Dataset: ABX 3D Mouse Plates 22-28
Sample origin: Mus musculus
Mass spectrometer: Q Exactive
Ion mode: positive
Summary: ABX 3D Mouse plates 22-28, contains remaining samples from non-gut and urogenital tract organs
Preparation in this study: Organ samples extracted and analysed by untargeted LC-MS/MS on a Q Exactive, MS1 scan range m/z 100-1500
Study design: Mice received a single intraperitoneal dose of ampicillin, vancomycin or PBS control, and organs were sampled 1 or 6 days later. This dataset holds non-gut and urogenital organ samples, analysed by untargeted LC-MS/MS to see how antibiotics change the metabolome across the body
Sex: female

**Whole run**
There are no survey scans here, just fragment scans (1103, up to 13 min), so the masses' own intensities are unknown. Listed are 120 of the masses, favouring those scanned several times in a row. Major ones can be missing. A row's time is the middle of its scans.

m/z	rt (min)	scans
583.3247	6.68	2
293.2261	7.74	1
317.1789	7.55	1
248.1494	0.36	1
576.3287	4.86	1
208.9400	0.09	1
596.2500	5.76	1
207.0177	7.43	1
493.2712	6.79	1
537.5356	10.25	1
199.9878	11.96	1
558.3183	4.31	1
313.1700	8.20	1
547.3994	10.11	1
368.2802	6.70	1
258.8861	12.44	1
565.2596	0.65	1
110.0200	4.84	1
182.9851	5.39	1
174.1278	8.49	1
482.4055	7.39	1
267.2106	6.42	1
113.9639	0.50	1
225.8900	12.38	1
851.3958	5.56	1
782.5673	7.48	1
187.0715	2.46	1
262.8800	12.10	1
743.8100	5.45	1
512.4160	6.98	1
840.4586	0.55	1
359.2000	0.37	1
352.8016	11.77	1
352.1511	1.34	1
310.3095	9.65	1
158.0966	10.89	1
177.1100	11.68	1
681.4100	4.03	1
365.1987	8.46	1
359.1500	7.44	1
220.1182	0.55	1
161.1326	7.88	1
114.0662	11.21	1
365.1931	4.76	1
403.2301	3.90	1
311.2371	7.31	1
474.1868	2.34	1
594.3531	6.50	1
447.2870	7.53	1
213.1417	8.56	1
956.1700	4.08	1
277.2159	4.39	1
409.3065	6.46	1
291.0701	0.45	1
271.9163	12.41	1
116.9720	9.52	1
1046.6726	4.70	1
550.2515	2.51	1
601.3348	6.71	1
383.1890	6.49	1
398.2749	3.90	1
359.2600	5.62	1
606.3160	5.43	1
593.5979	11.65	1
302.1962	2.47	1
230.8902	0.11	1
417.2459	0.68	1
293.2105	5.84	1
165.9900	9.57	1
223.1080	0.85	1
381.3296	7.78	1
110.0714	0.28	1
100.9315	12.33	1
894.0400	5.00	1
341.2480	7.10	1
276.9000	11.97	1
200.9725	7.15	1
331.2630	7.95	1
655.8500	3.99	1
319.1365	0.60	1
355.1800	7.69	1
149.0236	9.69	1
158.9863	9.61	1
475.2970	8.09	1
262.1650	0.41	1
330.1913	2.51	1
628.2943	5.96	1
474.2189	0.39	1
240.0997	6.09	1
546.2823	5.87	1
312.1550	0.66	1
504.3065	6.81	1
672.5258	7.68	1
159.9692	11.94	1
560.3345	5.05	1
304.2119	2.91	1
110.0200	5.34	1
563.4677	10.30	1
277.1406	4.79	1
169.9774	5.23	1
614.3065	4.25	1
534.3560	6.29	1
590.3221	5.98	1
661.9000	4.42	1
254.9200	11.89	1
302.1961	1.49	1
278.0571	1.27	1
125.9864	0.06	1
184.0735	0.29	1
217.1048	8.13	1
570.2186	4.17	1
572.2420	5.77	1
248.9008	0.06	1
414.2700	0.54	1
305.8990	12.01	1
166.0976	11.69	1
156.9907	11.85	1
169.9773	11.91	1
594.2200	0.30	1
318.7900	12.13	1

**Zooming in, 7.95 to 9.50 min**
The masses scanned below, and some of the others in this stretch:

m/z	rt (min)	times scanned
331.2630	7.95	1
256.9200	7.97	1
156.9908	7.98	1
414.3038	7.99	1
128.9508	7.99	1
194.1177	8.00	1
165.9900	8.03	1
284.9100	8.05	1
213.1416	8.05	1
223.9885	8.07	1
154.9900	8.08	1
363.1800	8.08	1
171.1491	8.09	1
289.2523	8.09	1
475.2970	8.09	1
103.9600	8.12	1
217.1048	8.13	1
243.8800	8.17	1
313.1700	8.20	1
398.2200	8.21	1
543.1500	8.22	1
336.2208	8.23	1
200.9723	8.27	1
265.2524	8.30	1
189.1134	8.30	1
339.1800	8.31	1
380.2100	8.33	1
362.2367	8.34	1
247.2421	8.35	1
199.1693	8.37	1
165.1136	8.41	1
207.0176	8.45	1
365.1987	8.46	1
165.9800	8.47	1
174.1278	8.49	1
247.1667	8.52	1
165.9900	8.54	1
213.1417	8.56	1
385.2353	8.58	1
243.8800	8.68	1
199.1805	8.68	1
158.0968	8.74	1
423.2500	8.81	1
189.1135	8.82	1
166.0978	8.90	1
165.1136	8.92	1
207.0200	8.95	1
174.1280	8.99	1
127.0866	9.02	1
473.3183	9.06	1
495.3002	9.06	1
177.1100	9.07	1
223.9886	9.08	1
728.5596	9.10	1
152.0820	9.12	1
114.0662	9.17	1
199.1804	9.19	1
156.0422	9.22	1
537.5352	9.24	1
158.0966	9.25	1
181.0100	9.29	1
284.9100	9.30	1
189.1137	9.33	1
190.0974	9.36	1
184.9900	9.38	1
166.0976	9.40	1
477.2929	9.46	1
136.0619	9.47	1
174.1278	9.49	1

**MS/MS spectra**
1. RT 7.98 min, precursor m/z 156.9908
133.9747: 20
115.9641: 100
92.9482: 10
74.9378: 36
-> Likely inorganic or metal-containing ion. Confidence 0.80.

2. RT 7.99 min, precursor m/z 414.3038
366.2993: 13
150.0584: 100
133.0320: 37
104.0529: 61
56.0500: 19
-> Probably FA 18:1 amide of methionine, C23H43NO3S, as [M+H]+. Confidence 0.79.
Peaks: 56.0500 C3H6N+; 104.0529 C4H10NS+; 133.0320 C5H9O2S+; 150.0584 C5H12NO2S+; 366.2993 C22H40NO3+ (loss of CH4S)

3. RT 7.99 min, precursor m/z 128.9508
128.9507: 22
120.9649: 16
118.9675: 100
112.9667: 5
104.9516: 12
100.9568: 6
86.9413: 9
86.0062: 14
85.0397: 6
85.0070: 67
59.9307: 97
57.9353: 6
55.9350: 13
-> Likely inorganic or metal-containing ion. Confidence 0.80.

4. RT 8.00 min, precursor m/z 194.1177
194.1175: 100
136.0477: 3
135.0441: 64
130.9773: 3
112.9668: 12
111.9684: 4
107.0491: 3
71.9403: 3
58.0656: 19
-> [M]+ of C11H16NO2; best candidate, uncertain: (4-carboxyphenyl)methyl-trimethylazanium, C[N+](C)(C)Cc1ccc(C(=O)O)cc1. Confidence 0.52.
Candidates for C11H16NO2 [M]+, with the chance of each: (4-carboxyphenyl)methyl-trimethylazanium, C[N+](C)(C)Cc1ccc(C(=O)O)cc1: 0.52; other: 0.48
Peaks: 58.0656 C3H8N+; 107.0491 C7H7O+ (loss of C4H9NO); 135.0441 C8H7O2+ (loss of C3H9N); 194.1175 C11H16NO2+ precursor

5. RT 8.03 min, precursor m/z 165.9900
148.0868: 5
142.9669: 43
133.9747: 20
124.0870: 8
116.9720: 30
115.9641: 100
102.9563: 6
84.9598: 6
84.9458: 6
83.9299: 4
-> Likely inorganic or metal-containing ion. Confidence 0.80.

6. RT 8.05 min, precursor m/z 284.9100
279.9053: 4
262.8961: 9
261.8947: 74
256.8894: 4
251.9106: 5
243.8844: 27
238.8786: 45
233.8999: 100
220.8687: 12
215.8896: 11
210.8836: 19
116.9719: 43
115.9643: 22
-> Likely inorganic or metal-containing ion. Confidence 0.80.

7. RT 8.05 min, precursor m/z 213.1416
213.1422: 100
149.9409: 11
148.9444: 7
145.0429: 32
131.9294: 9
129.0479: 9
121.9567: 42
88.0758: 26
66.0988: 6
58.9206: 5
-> Likely inorganic or metal-containing ion. This scan alone may not settle the call. Confidence 0.78.

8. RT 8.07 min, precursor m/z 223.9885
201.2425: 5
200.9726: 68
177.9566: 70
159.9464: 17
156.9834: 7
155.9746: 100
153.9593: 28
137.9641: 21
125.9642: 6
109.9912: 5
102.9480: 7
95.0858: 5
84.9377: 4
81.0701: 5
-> Likely inorganic or metal-containing ion. Confidence 0.80.

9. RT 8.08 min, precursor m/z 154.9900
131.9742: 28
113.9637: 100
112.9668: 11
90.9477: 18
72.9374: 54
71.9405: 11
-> Likely inorganic or metal-containing ion. Confidence 0.80.

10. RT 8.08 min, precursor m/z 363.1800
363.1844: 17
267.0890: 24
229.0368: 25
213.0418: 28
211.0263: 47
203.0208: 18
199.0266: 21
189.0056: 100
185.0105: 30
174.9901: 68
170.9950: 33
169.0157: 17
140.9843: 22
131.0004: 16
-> Likely metal adduct ion. Confidence 0.86.

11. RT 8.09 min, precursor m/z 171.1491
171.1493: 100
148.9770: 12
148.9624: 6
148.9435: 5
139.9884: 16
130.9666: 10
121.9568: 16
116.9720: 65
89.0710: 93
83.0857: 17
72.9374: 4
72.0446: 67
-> [M+H]+ of C9H18N2O; best candidate, uncertain: 3-Cyclohexyl-1,1-dimethylurea, CN(C)C(=O)NC1CCCCC1. Confidence 0.57.
Candidates for C9H18N2O [M+H]+, with the chance of each: 3-Cyclohexyl-1,1-dimethylurea, CN(C)C(=O)NC1CCCCC1: 0.57; other: 0.43
Peaks: 72.0446 C3H6NO+ (loss of C6H13N); 83.0857 C6H11+ (loss of C3H8N2O); 89.0710 C3H9N2O+ (loss of C6H10); 171.1493 C9H19N2O+ precursor

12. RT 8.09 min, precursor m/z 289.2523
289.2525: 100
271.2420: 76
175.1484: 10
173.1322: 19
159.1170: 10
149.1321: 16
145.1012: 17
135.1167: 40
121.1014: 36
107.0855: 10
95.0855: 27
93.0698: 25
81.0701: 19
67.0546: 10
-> Likely formula C20H34O2 ([M+H-H2O]+, ion C20H33O+). Confidence 0.83. Likely class: Fatty Acyls.
Peaks: 67.0546 C5H7+; 81.0701 C6H9+; 93.0698 C7H9+; 95.0855 C7H11+; 107.0855 C8H11+; 121.1014 C9H13+; 135.1167 C10H15+; 145.1012 C11H13+; 149.1321 C11H17+; 159.1170 C12H15+; 173.1322 C13H17+; 175.1484 C13H19+; 271.2420 C20H31+ (loss of H2O); 289.2525 C20H33O+ precursor

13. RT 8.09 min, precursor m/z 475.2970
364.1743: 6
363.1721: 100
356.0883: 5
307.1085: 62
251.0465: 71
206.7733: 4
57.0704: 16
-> [M+H]+ of C28H43O4P; best candidate, uncertain: bis(2,4-ditert-butylphenyl) hydrogen phosphate, CC(C)(C)c1ccc(OP(=O)(O)Oc2ccc(C(C)(C)C)cc2C(C)(C)C)c(C(C)(C)C)c1. Confidence 0.57. Likely class: Organic phosphoric acids and derivatives.
Candidates for C28H43O4P [M+H]+, with the chance of each: bis(2,4-ditert-butylphenyl) hydrogen phosphate, CC(C)(C)c1ccc(OP(=O)(O)Oc2ccc(C(C)(C)C)cc2C(C)(C)C)c(C(C)(C)C)c1: 0.57; other: 0.43
Peaks: 57.0704 C4H9+; 251.0465 C12H12O4P+; 307.1085 C16H20O4P+; 363.1721 C20H28O4P+

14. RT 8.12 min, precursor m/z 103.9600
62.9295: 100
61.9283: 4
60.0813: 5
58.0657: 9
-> Likely inorganic or metal-containing ion. This scan alone may not settle the call. Confidence 0.78.

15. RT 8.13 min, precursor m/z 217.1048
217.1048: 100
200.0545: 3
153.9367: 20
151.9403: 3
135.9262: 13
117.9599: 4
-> Likely inorganic or metal-containing ion. This scan alone may not settle the call. Confidence 0.78.

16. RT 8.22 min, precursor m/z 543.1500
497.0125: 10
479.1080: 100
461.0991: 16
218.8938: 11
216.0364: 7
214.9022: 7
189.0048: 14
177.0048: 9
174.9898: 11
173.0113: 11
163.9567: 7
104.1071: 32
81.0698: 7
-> By mass alone: 104.1071 C5H14NO+, 81.0698 C6H9+. Commonly read as 104.1071 (choline), though other structures fit.

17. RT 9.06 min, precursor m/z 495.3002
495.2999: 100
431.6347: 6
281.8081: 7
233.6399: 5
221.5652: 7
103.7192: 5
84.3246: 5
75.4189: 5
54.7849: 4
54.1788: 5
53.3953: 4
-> The ion is C29H45NaO3P+. This ion alone may not settle the call.

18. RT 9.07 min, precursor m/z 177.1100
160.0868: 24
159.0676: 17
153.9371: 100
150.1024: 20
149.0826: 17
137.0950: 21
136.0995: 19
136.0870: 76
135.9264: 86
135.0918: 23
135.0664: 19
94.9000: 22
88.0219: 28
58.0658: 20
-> By mass alone: 58.0658 C3H8N+.

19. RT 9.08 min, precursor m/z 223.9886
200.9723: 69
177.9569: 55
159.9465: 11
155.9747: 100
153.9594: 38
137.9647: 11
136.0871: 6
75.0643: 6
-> Likely inorganic or metal-containing ion. Confidence 0.80.

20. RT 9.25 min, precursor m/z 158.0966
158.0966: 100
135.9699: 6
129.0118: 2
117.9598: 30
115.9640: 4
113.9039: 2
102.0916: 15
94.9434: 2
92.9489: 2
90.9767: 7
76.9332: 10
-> Likely inorganic or metal-containing ion. This scan alone may not settle the call. Confidence 0.78.

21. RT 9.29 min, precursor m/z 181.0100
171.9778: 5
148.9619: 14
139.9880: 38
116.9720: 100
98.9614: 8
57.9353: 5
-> Likely inorganic or metal-containing ion. Confidence 0.80.

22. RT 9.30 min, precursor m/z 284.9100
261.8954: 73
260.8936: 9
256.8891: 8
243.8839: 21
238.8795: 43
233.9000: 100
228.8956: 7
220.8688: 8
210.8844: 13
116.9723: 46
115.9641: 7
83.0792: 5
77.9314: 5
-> Likely inorganic or metal-containing ion. Confidence 0.80.

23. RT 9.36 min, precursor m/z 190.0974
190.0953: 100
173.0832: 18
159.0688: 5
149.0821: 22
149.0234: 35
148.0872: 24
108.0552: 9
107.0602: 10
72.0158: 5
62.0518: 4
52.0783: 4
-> Losses from the precursor: C2H2O to 148.0872. By mass alone: 149.0821 C7H9N4+, 148.0872 C8H10N3+, 108.0552 C5H6N3+, 107.0602 C6H7N2+.

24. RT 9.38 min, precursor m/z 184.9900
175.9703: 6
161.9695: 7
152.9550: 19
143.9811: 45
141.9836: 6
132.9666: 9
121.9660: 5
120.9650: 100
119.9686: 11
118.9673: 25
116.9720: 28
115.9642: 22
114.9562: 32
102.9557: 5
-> Likely inorganic or metal-containing ion. Confidence 0.80.

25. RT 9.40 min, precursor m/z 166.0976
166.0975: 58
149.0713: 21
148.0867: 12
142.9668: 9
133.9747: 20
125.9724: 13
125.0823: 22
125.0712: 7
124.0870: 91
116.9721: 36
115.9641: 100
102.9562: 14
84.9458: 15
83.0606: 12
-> The ion is C8H12N3O+. This scan alone may not settle the call.

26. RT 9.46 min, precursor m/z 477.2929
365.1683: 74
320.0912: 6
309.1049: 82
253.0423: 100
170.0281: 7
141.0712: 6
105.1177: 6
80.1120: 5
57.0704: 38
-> Ion formula probably C28H43FO3P+. Confidence 0.62.
Candidates for C28H42FO3P [M+H]+, with the chance of each: CC(C)(C)c1ccc(OP(=O)(F)Oc2ccc(C(C)(C)C)cc2C(C)(C)C)c(C(C)(C)C)c1: 0.49; other: 0.51
Peaks: 57.0704 C4H9+; 309.1049 C16H19FO3P+; 365.1683 C20H27FO3P+

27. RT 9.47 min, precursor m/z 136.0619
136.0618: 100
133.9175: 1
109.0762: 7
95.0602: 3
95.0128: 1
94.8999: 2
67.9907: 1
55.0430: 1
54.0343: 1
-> Ion formula probably C5H6N5+. This scan alone may not settle the call.

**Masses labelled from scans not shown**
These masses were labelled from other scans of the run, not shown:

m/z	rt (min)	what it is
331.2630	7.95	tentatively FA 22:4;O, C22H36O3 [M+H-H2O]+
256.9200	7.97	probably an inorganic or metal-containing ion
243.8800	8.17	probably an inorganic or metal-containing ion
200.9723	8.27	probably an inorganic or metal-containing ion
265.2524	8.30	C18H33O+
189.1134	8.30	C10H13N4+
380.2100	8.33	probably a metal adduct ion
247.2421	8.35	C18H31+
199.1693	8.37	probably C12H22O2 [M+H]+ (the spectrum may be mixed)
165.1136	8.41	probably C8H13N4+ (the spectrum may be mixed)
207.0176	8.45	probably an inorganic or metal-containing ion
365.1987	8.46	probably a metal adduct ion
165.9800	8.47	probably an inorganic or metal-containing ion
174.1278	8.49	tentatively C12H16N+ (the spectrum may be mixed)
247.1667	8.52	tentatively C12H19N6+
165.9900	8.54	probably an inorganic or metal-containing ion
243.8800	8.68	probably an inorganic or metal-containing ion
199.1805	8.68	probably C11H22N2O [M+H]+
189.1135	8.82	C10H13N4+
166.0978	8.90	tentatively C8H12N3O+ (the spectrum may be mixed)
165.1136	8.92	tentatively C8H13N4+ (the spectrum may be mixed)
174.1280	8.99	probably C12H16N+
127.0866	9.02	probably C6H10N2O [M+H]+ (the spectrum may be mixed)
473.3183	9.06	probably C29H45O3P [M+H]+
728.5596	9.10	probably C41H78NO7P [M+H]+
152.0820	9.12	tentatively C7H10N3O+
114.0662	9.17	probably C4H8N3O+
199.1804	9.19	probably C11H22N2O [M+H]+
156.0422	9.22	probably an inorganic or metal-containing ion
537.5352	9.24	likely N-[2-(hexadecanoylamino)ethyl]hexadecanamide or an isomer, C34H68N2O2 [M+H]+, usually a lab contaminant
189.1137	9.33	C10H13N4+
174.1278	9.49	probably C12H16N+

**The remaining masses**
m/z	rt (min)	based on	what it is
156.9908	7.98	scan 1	probably an inorganic or metal-containing ion
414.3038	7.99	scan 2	likely FA 18:1 amide of methionine, C23H43NO3S [M+H]+
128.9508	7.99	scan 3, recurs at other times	probably an inorganic or metal-containing ion (perhaps background, or a peak's tail)
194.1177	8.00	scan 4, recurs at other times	tentatively (4-carboxyphenyl)methyl-trimethylazanium, C11H16NO2 [M]+, usually a lab contaminant (perhaps background, or a peak's tail)
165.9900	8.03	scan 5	probably an inorganic or metal-containing ion
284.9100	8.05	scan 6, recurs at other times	probably an inorganic or metal-containing ion (perhaps background, or a peak's tail)
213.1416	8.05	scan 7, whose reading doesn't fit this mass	unassigned
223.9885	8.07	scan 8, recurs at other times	probably an inorganic or metal-containing ion (perhaps background, or a peak's tail)
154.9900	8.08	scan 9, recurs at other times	probably an inorganic or metal-containing ion (perhaps background, or a peak's tail)
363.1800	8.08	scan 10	probably a metal adduct ion
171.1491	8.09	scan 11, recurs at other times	tentatively 3-Cyclohexyl-1,1-dimethylurea, C9H18N2O [M+H]+ (perhaps background, or a peak's tail)
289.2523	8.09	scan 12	probably C20H34O2 [M+H-H2O]+
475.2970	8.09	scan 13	tentatively bis(2,4-ditert-butylphenyl) hydrogen phosphate, C28H43O4P [M+H]+, usually a lab contaminant
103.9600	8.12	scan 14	probably an inorganic or metal-containing ion
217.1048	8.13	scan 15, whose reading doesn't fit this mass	unassigned
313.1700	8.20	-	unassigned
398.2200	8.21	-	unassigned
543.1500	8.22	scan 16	unassigned
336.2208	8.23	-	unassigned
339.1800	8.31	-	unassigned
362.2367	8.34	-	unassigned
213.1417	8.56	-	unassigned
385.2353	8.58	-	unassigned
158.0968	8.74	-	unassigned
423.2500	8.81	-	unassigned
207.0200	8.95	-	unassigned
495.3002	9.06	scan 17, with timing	probably [M+Na]+ of the molecule that gives 473.3183 (C29H45O3P)
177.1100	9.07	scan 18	unassigned
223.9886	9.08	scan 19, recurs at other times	probably an inorganic or metal-containing ion (perhaps background, or a peak's tail)
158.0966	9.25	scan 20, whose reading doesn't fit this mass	unassigned
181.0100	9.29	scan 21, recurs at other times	probably an inorganic or metal-containing ion (perhaps background, or a peak's tail)
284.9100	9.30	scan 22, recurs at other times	probably an inorganic or metal-containing ion (perhaps background, or a peak's tail)
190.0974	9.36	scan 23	unassigned
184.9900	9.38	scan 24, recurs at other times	probably an inorganic or metal-containing ion (perhaps background, or a peak's tail)
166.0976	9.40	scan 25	probably C8H12N3O+
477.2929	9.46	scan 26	tentatively C28H43FO3P+
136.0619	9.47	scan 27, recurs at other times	tentatively C5H6N5+ (perhaps background, or a peak's tail)

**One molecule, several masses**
- At 9.06 min, 2 masses probably come from one molecule, C29H45O3P: 473.3183 [M+H]+ and 495.3002 [M+Na]+.